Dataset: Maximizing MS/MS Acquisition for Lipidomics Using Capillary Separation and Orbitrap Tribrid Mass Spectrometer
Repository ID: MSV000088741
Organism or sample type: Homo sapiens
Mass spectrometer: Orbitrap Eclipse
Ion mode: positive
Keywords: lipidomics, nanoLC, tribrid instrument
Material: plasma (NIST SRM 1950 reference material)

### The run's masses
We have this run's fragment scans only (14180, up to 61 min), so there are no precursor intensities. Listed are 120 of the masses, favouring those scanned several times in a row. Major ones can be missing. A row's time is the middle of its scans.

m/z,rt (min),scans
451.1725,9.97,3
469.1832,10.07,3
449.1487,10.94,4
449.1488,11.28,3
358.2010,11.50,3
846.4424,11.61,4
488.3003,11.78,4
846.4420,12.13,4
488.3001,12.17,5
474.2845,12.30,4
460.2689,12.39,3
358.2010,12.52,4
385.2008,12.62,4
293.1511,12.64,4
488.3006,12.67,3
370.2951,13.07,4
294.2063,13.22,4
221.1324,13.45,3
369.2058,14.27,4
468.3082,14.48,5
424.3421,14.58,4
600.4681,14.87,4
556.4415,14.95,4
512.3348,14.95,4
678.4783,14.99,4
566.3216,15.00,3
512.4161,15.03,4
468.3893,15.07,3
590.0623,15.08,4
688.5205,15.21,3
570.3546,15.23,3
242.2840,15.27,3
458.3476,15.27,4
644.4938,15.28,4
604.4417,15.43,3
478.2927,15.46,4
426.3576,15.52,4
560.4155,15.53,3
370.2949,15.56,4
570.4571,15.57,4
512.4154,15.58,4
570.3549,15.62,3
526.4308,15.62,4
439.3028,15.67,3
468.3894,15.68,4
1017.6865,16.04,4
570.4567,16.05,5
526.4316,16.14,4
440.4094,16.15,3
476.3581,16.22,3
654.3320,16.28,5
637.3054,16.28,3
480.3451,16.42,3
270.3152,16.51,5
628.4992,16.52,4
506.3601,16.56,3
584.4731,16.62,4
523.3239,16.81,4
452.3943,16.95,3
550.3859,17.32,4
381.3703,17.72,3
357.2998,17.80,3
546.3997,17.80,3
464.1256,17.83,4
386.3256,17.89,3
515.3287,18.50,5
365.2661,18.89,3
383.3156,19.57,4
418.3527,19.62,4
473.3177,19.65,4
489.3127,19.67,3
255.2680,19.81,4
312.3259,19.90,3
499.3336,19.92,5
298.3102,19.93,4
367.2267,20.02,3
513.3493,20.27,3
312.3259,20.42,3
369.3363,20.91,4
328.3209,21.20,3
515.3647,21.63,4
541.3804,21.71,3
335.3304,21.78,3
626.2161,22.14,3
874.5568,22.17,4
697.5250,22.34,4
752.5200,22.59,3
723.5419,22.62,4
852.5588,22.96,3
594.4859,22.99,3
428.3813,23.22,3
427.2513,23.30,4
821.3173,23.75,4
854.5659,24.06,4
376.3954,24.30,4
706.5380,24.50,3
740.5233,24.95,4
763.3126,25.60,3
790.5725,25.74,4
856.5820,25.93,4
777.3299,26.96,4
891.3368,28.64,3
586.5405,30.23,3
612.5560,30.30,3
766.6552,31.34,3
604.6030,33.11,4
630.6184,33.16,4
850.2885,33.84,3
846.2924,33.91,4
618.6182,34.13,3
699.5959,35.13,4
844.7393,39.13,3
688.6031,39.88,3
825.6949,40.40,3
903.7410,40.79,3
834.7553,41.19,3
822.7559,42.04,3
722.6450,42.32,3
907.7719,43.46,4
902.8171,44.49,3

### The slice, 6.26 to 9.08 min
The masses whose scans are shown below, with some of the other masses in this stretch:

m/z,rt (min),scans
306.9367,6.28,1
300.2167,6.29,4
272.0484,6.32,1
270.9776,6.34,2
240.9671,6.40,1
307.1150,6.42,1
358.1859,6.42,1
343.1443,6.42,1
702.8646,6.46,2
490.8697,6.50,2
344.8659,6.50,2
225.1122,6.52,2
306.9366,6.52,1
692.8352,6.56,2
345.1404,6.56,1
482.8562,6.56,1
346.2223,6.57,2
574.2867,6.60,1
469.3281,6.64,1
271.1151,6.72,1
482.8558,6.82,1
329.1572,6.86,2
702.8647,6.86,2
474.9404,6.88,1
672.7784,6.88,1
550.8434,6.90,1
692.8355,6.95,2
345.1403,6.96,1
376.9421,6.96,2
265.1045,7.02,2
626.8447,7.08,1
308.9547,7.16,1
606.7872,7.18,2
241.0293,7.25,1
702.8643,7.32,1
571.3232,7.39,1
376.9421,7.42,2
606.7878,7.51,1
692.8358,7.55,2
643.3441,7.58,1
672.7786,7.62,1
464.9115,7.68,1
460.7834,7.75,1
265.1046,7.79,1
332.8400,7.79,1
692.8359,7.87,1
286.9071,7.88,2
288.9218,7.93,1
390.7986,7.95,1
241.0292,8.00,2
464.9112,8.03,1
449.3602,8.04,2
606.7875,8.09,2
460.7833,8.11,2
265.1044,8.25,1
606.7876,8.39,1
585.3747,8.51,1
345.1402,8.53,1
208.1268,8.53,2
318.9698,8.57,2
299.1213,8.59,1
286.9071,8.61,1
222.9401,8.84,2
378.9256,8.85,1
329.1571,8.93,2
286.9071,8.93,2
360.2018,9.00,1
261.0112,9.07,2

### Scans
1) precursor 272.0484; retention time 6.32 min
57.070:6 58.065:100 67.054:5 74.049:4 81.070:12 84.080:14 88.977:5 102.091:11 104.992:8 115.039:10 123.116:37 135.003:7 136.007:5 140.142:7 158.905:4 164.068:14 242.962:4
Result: Fragments with one fitting formula: 58.065 C3H8N+, 57.070 C4H9+. No confident formula. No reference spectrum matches.

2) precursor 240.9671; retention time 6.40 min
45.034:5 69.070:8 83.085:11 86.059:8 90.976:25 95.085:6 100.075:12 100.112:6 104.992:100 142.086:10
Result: Likely salt cluster ion: C4H3O4F3Na3+.

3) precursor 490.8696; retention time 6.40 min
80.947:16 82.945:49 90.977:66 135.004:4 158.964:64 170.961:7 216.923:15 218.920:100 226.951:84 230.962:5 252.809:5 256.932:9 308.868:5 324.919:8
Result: Reads as inorganic or metal-containing ion.

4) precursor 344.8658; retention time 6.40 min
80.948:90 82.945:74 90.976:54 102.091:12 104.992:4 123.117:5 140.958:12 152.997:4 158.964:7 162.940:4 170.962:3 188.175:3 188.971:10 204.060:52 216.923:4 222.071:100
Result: Reads as inorganic or metal-containing ion.

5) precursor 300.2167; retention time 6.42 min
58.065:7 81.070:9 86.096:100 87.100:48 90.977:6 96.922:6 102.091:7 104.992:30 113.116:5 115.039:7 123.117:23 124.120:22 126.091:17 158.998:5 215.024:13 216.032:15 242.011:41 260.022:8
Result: The ion is C16H30NO4+. A better scan would help confirm this. Some main peaks are unassigned, so the spectrum may be mixed.

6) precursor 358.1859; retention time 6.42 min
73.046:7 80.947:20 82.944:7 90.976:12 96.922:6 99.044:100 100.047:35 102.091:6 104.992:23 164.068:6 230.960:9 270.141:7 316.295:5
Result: Ion C17H28NO7+, likely [M+NH4]+ of C17H24O7; structure open.
Fragment ions:
99.044 C5H7O2+

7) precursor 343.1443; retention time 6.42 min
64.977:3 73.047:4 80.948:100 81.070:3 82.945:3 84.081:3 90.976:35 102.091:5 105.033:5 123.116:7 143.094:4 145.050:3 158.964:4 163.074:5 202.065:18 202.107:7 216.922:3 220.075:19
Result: Fragments with one fitting formula: 123.116 C9H15+, 102.091 C5H12NO+. No confident formula. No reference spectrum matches.

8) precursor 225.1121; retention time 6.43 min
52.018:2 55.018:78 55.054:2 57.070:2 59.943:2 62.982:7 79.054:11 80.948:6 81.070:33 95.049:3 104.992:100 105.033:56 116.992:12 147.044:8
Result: Ion C12H17O4+, likely [M+H]+ of C12H16O4; structure open.
Fragment ions:
55.018 C3H3O+
79.054 C6H7+
81.070 C6H9+
105.033 C7H5O+
147.044 C9H7O2+

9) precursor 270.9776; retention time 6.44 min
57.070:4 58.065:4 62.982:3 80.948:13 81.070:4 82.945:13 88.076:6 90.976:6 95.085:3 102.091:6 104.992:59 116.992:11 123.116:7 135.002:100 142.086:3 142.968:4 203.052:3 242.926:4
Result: No confident formula. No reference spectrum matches.

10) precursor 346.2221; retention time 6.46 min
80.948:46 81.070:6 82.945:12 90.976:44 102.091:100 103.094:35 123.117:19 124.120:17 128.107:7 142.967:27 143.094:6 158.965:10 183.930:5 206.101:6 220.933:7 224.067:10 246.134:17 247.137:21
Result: Fragments with one fitting formula: 128.107 C7H14NO+, 123.117 C9H15+, 102.091 C5H12NO+, 81.070 C6H9+. No confident formula. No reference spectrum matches.

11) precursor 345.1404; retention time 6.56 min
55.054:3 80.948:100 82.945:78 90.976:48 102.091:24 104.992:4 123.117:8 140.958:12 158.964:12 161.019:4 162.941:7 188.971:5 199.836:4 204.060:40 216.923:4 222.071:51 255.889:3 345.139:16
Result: Fragments with one fitting formula: 123.117 C9H15+, 102.091 C5H12NO+. No confident formula. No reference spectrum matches.

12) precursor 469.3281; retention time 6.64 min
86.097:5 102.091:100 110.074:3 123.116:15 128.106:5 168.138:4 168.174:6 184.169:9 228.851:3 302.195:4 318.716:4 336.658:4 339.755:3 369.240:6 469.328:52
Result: Tentative composition C25H45N2O6+.
Fragment ions:
86.097 C5H12N+
102.091 C5H12NO+
123.116 C9H15+
128.106 C7H14NO+
168.138 C10H18NO+
168.174 C11H22N+
184.169 C11H22NO+
469.328 precursor

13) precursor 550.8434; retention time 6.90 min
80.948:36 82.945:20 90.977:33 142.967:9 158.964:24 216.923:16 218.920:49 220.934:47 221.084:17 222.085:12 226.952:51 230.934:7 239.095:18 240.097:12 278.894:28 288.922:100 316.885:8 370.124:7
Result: Reads as inorganic or metal-containing ion.

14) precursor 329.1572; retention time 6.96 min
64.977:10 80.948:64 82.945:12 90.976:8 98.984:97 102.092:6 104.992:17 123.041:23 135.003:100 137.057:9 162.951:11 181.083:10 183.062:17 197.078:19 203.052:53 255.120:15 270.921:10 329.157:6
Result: Fragments with one fitting formula: 102.092 C5H12NO+. No confident formula. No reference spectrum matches.

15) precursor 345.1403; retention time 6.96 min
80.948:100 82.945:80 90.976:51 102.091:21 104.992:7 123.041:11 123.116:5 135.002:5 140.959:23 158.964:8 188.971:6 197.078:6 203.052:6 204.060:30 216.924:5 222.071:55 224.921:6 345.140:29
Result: Fragments with one fitting formula: 123.116 C9H15+, 102.091 C5H12NO+. No confident formula. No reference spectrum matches.

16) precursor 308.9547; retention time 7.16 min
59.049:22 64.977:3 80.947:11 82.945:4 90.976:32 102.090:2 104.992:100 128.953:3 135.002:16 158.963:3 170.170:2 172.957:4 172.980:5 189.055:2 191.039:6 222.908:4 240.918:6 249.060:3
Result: Fragments with one fitting formula: 59.049 C3H7O+. Tentative formulas, best first: C10H4F2KN2O3S+, score 0.08. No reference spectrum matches.

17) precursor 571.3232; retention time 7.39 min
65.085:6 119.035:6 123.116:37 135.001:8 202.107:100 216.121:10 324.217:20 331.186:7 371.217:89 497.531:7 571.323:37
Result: Fragments with one fitting formula: 123.116 C9H15+, 119.035 C5H3N4+. No confident formula. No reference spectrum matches.

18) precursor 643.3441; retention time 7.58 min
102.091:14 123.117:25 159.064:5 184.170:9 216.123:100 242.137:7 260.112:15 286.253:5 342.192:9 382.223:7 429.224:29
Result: Fragments with one fitting formula: 123.117 C9H15+, 102.091 C5H12NO+. No confident formula. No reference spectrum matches.

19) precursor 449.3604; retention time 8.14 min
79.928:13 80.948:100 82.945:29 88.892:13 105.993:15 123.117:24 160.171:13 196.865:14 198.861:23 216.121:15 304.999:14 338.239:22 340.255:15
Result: The ion is C26H50NaO4+. Another ion of the same compound would help confirm this. Some main peaks are unassigned, so the spectrum may be mixed.

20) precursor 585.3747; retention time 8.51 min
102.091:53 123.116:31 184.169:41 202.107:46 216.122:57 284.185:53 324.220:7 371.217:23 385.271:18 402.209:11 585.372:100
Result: Tentative composition C30H53N2O9+.
Fragment ions:
102.091 C5H12NO+
123.116 C9H15+
184.169 C11H22NO+
202.107 C9H16NO4+
216.122 C10H18NO4+
284.185 C15H26NO4+
371.217 C18H31N2O6+
585.372 precursor

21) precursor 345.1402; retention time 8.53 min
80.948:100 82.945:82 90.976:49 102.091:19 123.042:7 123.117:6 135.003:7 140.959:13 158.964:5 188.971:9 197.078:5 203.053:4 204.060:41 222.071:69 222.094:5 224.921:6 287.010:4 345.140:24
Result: Fragments with one fitting formula: 123.117 C9H15+, 102.091 C5H12NO+. No confident formula. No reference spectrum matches.

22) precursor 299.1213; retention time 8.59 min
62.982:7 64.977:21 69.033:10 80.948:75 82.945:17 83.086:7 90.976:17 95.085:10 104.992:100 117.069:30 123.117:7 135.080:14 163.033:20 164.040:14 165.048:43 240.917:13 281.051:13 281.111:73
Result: Neutral losses: H2O to 281.111. Fragments with one fitting formula: 135.080 C9H11O+, 117.069 C9H9+, 95.085 C7H11+, 83.086 C6H11+, 69.033 C4H5O+. No confident formula. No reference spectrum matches.

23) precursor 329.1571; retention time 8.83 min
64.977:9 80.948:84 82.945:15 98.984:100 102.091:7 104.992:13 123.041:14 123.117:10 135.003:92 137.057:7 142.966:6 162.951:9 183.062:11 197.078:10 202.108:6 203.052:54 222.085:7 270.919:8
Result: Fragments with one fitting formula: 123.117 C9H15+, 102.091 C5H12NO+. No confident formula. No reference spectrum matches.

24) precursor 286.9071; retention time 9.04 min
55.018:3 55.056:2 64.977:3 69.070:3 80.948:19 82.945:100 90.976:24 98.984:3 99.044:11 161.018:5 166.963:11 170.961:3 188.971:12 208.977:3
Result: Reads as inorganic or metal-containing ion.

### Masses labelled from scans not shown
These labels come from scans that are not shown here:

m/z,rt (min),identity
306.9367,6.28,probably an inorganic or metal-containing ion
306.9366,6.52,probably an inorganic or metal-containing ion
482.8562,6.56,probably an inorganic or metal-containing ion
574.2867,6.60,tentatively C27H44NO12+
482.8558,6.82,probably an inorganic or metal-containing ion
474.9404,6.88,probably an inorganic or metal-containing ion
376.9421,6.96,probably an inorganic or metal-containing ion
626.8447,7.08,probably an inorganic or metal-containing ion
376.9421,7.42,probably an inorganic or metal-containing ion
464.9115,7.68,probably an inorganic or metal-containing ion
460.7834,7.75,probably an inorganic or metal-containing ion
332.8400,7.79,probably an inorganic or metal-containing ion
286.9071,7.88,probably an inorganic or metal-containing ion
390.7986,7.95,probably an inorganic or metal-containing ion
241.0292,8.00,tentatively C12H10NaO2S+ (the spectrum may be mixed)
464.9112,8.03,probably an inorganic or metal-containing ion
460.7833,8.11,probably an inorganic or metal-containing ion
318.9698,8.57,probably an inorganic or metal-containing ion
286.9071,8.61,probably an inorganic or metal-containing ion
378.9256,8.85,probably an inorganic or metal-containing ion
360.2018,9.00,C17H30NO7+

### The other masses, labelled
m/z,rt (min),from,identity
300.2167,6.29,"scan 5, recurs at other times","probably C16H30NO4+ (the spectrum may be mixed) (perhaps background, or a peak's tail)"
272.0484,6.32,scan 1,no label
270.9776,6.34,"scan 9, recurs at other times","no label (perhaps background, or a peak's tail)"
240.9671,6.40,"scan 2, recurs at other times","probably a salt cluster ion (perhaps background, or a peak's tail)"
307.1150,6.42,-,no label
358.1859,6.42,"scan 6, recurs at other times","probably C17H24O7 [M+NH4]+ (perhaps background, or a peak's tail)"
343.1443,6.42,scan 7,no label
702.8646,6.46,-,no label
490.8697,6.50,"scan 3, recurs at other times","probably an inorganic or metal-containing ion (perhaps background, or a peak's tail)"
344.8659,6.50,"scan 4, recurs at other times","probably an inorganic or metal-containing ion (perhaps background, or a peak's tail)"
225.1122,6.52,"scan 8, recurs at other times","probably C12H16O4 [M+H]+ (perhaps background, or a peak's tail)"
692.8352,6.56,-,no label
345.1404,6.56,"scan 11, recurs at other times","no label (perhaps background, or a peak's tail)"
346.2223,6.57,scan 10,no label
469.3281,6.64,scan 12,tentatively C25H45N2O6+
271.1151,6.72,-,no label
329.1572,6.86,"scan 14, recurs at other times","no label (perhaps background, or a peak's tail)"
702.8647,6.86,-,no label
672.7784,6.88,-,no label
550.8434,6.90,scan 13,probably an inorganic or metal-containing ion
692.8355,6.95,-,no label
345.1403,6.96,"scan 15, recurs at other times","no label (perhaps background, or a peak's tail)"
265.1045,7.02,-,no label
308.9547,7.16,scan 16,no label
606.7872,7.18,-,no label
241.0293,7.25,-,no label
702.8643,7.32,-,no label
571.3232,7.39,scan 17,no label
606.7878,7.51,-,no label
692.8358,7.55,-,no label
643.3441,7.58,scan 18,no label
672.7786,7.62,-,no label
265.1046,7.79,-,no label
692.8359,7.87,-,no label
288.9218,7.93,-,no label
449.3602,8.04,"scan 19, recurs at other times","probably C26H50NaO4+ (the spectrum may be mixed) (perhaps background, or a peak's tail)"
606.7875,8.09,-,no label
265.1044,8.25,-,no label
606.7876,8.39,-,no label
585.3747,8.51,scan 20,tentatively C30H53N2O9+
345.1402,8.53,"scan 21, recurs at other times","no label (perhaps background, or a peak's tail)"
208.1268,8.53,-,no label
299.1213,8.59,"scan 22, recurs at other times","no label (perhaps background, or a peak's tail)"
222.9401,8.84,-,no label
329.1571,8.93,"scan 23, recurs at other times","no label (perhaps background, or a peak's tail)"
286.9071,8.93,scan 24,probably an inorganic or metal-containing ion
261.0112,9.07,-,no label